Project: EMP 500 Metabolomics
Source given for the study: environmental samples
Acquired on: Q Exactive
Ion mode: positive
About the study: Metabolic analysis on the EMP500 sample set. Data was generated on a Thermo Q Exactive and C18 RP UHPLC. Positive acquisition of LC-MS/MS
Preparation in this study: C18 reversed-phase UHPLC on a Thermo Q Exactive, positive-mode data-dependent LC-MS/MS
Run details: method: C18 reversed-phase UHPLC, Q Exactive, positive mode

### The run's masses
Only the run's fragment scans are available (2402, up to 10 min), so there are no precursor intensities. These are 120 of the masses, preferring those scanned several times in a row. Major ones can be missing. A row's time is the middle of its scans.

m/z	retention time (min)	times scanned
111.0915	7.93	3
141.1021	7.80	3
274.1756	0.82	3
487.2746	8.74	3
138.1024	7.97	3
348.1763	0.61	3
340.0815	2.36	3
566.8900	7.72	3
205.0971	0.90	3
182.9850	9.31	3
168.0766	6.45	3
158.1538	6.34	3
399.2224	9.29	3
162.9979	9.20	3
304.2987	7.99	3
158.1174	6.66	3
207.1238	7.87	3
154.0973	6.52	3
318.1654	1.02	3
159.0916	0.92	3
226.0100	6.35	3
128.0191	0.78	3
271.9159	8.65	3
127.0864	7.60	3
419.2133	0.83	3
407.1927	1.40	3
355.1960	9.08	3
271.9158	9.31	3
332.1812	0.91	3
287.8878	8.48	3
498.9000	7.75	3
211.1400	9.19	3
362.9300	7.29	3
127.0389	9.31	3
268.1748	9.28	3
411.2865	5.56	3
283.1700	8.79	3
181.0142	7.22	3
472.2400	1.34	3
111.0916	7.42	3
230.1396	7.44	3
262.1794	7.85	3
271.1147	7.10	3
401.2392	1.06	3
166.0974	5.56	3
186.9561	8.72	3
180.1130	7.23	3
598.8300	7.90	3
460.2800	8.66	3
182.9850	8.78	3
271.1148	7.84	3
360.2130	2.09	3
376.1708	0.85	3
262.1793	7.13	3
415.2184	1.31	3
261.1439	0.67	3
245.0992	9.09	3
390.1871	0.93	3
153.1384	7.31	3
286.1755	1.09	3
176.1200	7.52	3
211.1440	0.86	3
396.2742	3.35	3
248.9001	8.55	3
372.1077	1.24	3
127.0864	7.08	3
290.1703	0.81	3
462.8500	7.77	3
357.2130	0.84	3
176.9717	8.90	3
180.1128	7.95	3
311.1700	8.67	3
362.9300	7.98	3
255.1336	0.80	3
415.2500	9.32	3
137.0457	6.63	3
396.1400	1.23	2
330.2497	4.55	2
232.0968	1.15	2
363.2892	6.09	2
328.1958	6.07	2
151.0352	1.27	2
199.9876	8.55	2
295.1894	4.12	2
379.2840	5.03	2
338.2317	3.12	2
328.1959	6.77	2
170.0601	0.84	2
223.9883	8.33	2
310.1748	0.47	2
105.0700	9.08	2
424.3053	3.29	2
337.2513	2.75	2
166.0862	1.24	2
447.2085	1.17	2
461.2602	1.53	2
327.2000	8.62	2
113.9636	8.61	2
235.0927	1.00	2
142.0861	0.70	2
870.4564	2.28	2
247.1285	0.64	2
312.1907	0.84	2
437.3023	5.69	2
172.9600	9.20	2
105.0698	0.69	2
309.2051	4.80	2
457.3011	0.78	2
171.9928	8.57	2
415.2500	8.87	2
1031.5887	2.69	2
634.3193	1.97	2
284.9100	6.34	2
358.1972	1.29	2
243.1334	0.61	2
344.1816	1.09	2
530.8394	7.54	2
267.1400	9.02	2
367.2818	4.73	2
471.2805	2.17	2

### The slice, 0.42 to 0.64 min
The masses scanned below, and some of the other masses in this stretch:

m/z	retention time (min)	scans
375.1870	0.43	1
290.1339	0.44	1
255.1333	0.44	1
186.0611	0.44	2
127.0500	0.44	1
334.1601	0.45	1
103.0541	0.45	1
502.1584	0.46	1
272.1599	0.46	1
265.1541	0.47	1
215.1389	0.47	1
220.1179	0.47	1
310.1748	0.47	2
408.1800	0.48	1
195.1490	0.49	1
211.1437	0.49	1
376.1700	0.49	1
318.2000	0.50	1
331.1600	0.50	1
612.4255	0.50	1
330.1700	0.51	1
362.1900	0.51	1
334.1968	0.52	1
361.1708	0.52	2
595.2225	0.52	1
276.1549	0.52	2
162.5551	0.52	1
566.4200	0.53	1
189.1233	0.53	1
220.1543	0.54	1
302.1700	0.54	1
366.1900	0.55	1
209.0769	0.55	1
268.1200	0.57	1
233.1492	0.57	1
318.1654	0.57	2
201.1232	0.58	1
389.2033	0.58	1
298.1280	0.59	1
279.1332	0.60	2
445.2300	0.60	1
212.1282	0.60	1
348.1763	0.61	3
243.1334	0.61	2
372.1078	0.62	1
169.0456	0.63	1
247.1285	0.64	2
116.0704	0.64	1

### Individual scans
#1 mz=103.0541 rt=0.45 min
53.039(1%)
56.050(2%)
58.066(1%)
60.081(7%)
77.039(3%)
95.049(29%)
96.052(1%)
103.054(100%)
Ion formula C8H7+; adduct and structure open. Possibly formed in the source.

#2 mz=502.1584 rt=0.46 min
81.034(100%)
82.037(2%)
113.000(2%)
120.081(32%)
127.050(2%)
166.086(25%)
Low-mass fragments fit 120.081 C8H10N+, 81.034 C5H5O+. Ranked ion formulas (unconfirmed): C20H29N3O10P+ 0.11; C25H25N3NaO7+ 0.08. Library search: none.

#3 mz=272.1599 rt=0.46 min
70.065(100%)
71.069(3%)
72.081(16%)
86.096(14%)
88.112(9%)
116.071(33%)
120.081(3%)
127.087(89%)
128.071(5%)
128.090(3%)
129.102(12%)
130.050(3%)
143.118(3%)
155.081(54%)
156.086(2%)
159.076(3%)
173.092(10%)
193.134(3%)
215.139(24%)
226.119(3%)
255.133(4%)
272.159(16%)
Fragments: 155.081 C7H11N2O2+, 127.087 C6H11N2O+, 116.071 C5H10NO2+, 70.065 C4H8N+. [M+H]+ of C12H21N3O4; a weak lead is Gly-Pro-Val, CC(C)C(NC(=O)C1CCCN1C(=O)CN)C(=O)O or something close to it. (p = 0.66) Class: Polypeptides.

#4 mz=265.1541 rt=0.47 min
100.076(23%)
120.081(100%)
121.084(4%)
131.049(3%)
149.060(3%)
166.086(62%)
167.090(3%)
Fragments: 166.086 C9H12NO2+, 120.081 C8H10N+. [M+H]+ of C14H20N2O3; a weak lead is 2-(5-aminopentanoylamino)-3-phenylpropanoic acid, NCCCCC(=O)NC(Cc1ccccc1)C(=O)O or something close to it. (p = 0.52). Class: Carboxylic acids and derivatives.
Ranked candidates for C14H20N2O3 [M+H]+:
- 2-(5-aminopentanoylamino)-3-phenylpropanoic acid, NCCCCC(=O)NC(Cc1ccccc1)C(=O)O, p=0.24
- 2-(4-aminopentanoylamino)-3-phenylpropanoic acid, CC(N)CCC(=O)NC(Cc1ccccc1)C(=O)O, p=0.11
- 2-[(4-amino-2-methylbutanoyl)amino]-3-phenylpropanoic acid, CC(CCN)C(=O)NC(Cc1ccccc1)C(=O)O, p=0.04
- none of these, p=0.61

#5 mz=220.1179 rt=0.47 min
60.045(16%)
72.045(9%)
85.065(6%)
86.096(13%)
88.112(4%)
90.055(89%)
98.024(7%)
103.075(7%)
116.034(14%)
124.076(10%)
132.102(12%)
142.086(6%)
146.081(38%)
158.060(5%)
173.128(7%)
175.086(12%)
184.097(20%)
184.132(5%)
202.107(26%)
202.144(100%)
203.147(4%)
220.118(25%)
Neutral losses: H2O to 202.107, 2 H2O to 184.097. Fragments: 202.107 C9H16NO4+, 184.097 C9H14NO3+, 146.081 C6H12NO3+, 90.055 C3H8NO2+. Likely pantothenic acid, CC(C)(CO)C(O)C(=O)NCCC(=O)O (C9H17NO5, [M+H]+). (p = 0.83).
Ranked candidates for C9H17NO5 [M+H]+:
- pantothenic acid, CC(C)(CO)C(O)C(=O)NCCC(=O)O, p=0.83
- none of these, p=0.17

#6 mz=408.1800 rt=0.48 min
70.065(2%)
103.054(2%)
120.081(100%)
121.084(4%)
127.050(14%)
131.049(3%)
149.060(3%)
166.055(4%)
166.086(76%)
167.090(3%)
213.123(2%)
Low-mass fragments fit 127.050 C5H7N2O2+, 120.081 C8H10N+. Ranked ion formulas (unconfirmed): C16H30N3O7S+ 0.14. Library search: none.

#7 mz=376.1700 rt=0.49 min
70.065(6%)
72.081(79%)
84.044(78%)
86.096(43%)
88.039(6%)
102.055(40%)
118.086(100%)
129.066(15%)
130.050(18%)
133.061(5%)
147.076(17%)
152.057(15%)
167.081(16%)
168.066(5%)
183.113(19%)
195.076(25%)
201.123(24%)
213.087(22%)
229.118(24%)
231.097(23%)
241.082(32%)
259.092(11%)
Fragment formulas: 241.082 C10H13N2O5+, 118.086 C5H12NO2+, 102.055 C4H8NO2+, 86.096 C5H12N+, 84.044 C4H6NO+, 72.081 C4H10N+. [M+H]+ of C15H25N3O8; a weak lead is Glu-Glu-Val, CC(C)C(NC(=O)C(CCC(=O)O)NC(=O)C(N)CCC(=O)O)C(=O)O or something close to it. (p = 0.57) Class: Polypeptides.

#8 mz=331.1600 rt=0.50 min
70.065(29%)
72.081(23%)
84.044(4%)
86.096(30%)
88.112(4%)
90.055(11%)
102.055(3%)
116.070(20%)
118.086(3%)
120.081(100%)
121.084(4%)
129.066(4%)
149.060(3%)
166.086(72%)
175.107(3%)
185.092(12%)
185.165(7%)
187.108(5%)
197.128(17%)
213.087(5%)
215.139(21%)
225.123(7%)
Possibly a dimer of the ion at 166.086. Low-mass fragments fit 120.081 C8H10N+, 116.070 C5H10NO2+, 86.096 C5H12N+, 72.081 C4H10N+, 70.065 C4H8N+. Ranked ion formulas (unconfirmed): C13H23N4O6+ 0.14. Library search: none.

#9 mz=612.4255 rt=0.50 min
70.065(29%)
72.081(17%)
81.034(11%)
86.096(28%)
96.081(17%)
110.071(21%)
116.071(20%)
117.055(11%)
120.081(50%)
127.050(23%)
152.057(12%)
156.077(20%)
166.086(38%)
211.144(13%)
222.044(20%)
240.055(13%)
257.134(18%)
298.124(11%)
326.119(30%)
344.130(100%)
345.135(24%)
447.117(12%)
Low-mass fragments fit 127.050 C5H7N2O2+, 120.081 C8H10N+, 110.071 C5H8N3+, 86.096 C5H12N+, 70.065 C4H8N+. No formula scored well. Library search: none.

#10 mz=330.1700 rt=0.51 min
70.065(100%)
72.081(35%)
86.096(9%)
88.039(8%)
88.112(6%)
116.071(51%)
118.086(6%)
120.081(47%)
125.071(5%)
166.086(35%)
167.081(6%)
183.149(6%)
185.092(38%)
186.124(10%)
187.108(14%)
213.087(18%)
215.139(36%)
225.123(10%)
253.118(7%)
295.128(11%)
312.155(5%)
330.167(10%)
Best ion formula, uncertain: C19H24NO4+. Another ion of the same compound would help confirm this. (p = 0.59)

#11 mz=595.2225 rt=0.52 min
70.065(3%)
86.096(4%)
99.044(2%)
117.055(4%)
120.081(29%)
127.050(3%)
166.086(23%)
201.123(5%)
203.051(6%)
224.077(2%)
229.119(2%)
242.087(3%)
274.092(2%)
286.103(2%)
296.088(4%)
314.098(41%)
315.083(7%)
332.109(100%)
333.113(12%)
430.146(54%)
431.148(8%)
Fragment formulas: 166.086 C9H12NO2+, 120.081 C8H10N+. Ion C32H33F2N2O7+; neutral C32H32F2N2O7, RDBE 17; structure open.

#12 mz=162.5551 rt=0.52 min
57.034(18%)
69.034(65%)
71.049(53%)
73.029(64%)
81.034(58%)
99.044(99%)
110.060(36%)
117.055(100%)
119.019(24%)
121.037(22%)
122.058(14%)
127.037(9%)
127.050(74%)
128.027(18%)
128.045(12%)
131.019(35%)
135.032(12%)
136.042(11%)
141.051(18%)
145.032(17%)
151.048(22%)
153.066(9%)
No formula scored well. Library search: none.

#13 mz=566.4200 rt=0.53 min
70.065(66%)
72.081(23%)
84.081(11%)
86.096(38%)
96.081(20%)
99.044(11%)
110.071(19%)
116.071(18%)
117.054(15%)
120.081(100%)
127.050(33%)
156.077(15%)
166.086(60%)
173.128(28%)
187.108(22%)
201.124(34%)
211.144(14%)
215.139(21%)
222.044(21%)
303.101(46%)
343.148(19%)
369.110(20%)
Low-mass fragments fit 173.128 C8H17N2O2+, 127.050 C5H7N2O2+, 120.081 C8H10N+, 86.096 C5H12N+, 70.065 C4H8N+. No formula scored well. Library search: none.

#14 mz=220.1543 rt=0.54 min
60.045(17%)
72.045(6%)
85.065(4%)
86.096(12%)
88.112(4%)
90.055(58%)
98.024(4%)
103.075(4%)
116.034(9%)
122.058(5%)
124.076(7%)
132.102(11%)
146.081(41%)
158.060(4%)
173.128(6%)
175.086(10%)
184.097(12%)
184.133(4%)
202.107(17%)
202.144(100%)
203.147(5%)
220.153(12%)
Assigned ions: 202.144 C10H20NO3+, 146.081 C6H12NO3+, 132.102 C6H14NO2+, 90.055 C3H8NO2+, 86.096 C5H12N+, 60.045 C2H6NO+. Likely formula C10H21NO4 ([M+H]+, ion C10H22NO4+). (p = 0.97)

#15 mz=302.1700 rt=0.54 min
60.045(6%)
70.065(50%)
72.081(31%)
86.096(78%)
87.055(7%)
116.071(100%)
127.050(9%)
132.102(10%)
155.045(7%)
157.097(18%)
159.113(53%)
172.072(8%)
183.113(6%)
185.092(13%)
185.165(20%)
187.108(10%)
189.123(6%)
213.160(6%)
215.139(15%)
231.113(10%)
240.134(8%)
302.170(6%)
Fragments: 159.113 C7H15N2O2+, 116.071 C5H10NO2+, 86.096 C5H12N+, 70.065 C4H8N+. [M+H]+ of C13H23N3O5; a weak lead is Ser-Val-Pro, CC(C)C(NC(=O)C(N)CO)C(=O)N1CCCC1C(=O)O or something close to it. (p = 0.63) Class: Carboxylic acids and derivatives.

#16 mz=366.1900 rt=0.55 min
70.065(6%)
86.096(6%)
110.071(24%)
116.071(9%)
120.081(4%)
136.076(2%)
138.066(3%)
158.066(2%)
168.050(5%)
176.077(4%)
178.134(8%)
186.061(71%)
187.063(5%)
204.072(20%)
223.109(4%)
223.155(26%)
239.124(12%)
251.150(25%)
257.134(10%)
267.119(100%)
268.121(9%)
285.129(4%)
Low-mass fragments fit 116.071 C5H10NO2+, 110.071 C5H8N3+, 86.096 C5H12N+, 70.065 C4H8N+. No formula scored well. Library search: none.

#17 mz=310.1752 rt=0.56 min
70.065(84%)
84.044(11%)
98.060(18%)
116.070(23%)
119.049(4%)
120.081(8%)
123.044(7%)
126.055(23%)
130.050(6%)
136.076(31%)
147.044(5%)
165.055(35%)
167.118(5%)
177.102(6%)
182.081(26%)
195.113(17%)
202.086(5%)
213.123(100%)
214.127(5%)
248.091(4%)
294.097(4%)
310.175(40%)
Fragments: 213.123 C10H17N2O3+, 165.055 C9H9O3+, 70.065 C4H8N+. [M+H]+ of C15H23N3O4; probably Pro-Pro-Pro, O=C(O)C1CCCN1C(=O)C1CCCN1C(=O)C1CCCN1 or a near isomer. (p = 0.74) Class: Polypeptides.

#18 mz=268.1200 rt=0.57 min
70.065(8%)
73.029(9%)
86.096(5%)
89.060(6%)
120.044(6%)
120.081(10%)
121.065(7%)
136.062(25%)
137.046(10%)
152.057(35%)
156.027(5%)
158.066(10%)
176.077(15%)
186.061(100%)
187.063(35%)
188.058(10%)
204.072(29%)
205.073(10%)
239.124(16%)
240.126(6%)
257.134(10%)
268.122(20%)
Low-mass fragments fit 137.046 C5H5N4O+, 136.062 C5H6N5+, 120.081 C8H10N+, 73.029 C3H5O2+, 70.065 C4H8N+. No formula scored well. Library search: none.

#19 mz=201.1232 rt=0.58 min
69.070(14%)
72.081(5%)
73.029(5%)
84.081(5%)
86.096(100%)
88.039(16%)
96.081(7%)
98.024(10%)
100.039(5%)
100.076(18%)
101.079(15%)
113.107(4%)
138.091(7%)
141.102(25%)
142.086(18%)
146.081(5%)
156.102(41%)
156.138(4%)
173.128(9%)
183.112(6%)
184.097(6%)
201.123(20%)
Assigned ions: 156.102 C8H14NO2+, 86.096 C5H12N+. Ion formula C9H17N2O3+; adduct and structure open. (p = 0.98)

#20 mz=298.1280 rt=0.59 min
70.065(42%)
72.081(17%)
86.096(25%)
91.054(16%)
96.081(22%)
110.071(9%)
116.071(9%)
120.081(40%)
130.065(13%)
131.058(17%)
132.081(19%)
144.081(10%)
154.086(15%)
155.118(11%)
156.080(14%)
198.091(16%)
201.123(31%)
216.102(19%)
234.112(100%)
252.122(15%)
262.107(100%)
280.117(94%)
Assigned product ions: 280.117 C14H18NO5+, 262.107 C14H16NO4+, 234.112 C13H16NO3+, 70.065 C4H8N+. Likely formula C14H19NO6 ([M+H]+, ion C14H20NO6+). (p = 0.94).
Ranked candidates for C14H19NO6 [M+H]+:
- O=C(O)C(Cc1ccccc1)NCC1(O)OCC(O)C1O, p=0.25
- O=C(O)C(Cc1ccccc1)NCC(=O)C(O)C(O)CO, p=0.09
- none of these, p=0.66

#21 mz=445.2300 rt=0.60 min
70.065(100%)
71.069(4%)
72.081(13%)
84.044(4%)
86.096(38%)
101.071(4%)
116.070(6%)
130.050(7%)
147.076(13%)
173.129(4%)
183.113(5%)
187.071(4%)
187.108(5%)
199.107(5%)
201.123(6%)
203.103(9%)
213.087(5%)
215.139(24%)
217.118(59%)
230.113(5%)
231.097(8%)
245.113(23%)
Assigned product ions: 217.118 C9H17N2O4+, 70.065 C4H8N+. Best ion formula, uncertain: C19H33N4O8+. (p = 0.76)

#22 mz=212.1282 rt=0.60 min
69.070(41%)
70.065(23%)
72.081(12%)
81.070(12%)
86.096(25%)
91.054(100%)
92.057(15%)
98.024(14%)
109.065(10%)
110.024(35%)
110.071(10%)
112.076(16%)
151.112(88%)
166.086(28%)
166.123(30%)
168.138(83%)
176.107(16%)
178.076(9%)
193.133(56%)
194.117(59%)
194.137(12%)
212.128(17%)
Fragments: 168.138 C10H18NO+, 151.112 C10H15O+, 91.054 C7H7+. Ion formula C11H18NO3+; adduct and structure open. (p = 0.95)

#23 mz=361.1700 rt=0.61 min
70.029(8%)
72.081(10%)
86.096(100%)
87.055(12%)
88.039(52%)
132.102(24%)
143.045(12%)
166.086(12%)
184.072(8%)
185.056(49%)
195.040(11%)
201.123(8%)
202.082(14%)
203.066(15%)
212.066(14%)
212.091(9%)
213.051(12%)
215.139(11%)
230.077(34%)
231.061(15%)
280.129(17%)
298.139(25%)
Likely formula C14H24N4O7 ([M+H]+, ion C14H25N4O7+). (p = 0.97) Class: Polypeptides.

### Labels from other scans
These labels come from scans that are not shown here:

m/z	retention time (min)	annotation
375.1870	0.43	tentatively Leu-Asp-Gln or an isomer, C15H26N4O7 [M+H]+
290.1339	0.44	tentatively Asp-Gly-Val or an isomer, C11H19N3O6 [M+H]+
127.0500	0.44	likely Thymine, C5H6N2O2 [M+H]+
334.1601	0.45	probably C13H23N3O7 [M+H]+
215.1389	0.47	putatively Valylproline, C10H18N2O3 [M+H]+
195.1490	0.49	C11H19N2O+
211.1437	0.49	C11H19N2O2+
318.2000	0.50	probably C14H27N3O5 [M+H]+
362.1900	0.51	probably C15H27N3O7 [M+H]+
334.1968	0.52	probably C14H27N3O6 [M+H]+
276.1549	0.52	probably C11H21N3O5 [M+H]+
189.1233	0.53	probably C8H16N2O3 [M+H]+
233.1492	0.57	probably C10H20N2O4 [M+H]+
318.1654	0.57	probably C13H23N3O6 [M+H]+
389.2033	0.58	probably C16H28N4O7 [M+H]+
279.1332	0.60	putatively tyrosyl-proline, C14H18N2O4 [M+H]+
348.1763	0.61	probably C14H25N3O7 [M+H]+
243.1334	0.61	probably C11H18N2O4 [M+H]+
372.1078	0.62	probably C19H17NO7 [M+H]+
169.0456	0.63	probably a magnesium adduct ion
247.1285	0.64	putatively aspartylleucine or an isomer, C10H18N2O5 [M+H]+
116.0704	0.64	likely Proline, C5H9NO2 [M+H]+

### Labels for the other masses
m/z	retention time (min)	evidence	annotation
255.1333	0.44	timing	probably [M+H-NH3]+ of the molecule that gives 272.1599 (tentatively Gly-Pro-Val or an isomer)
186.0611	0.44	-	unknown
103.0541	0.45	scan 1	probably C8H7+
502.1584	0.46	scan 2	unknown
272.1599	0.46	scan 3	tentatively Gly-Pro-Val or an isomer, C12H21N3O4 [M+H]+
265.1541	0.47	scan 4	tentatively 2-(5-aminopentanoylamino)-3-phenylpropanoic acid or an isomer, C14H20N2O3 [M+H]+
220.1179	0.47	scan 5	likely pantothenic acid, C9H17NO5 [M+H]+
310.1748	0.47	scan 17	likely Pro-Pro-Pro or an isomer, C15H23N3O4 [M+H]+
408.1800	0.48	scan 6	unknown
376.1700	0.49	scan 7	tentatively Glu-Glu-Val or an isomer, C15H25N3O8 [M+H]+
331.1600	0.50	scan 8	unknown
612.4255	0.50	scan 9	unknown
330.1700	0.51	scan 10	tentatively C19H24NO4+
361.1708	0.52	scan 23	probably C14H24N4O7 [M+H]+
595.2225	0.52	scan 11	C32H33F2N2O7+
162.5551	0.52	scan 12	unknown
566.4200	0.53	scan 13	unknown
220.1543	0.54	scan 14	probably C10H21NO4 [M+H]+
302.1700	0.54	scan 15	tentatively Ser-Val-Pro or an isomer, C13H23N3O5 [M+H]+
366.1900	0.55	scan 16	unknown
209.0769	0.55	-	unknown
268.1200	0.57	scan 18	unknown
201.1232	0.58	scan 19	C9H17N2O3+
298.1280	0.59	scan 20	probably C14H19NO6 [M+H]+
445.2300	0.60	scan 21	tentatively C19H33N4O8+
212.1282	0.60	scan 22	C11H18NO3+

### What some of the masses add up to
- At 0.46 min, 2 masses probably come from one molecule, tentatively Gly-Pro-Val or an isomer (C12H21N3O4): 272.1599 [M+H]+ and 255.1333 [M+H-NH3]+.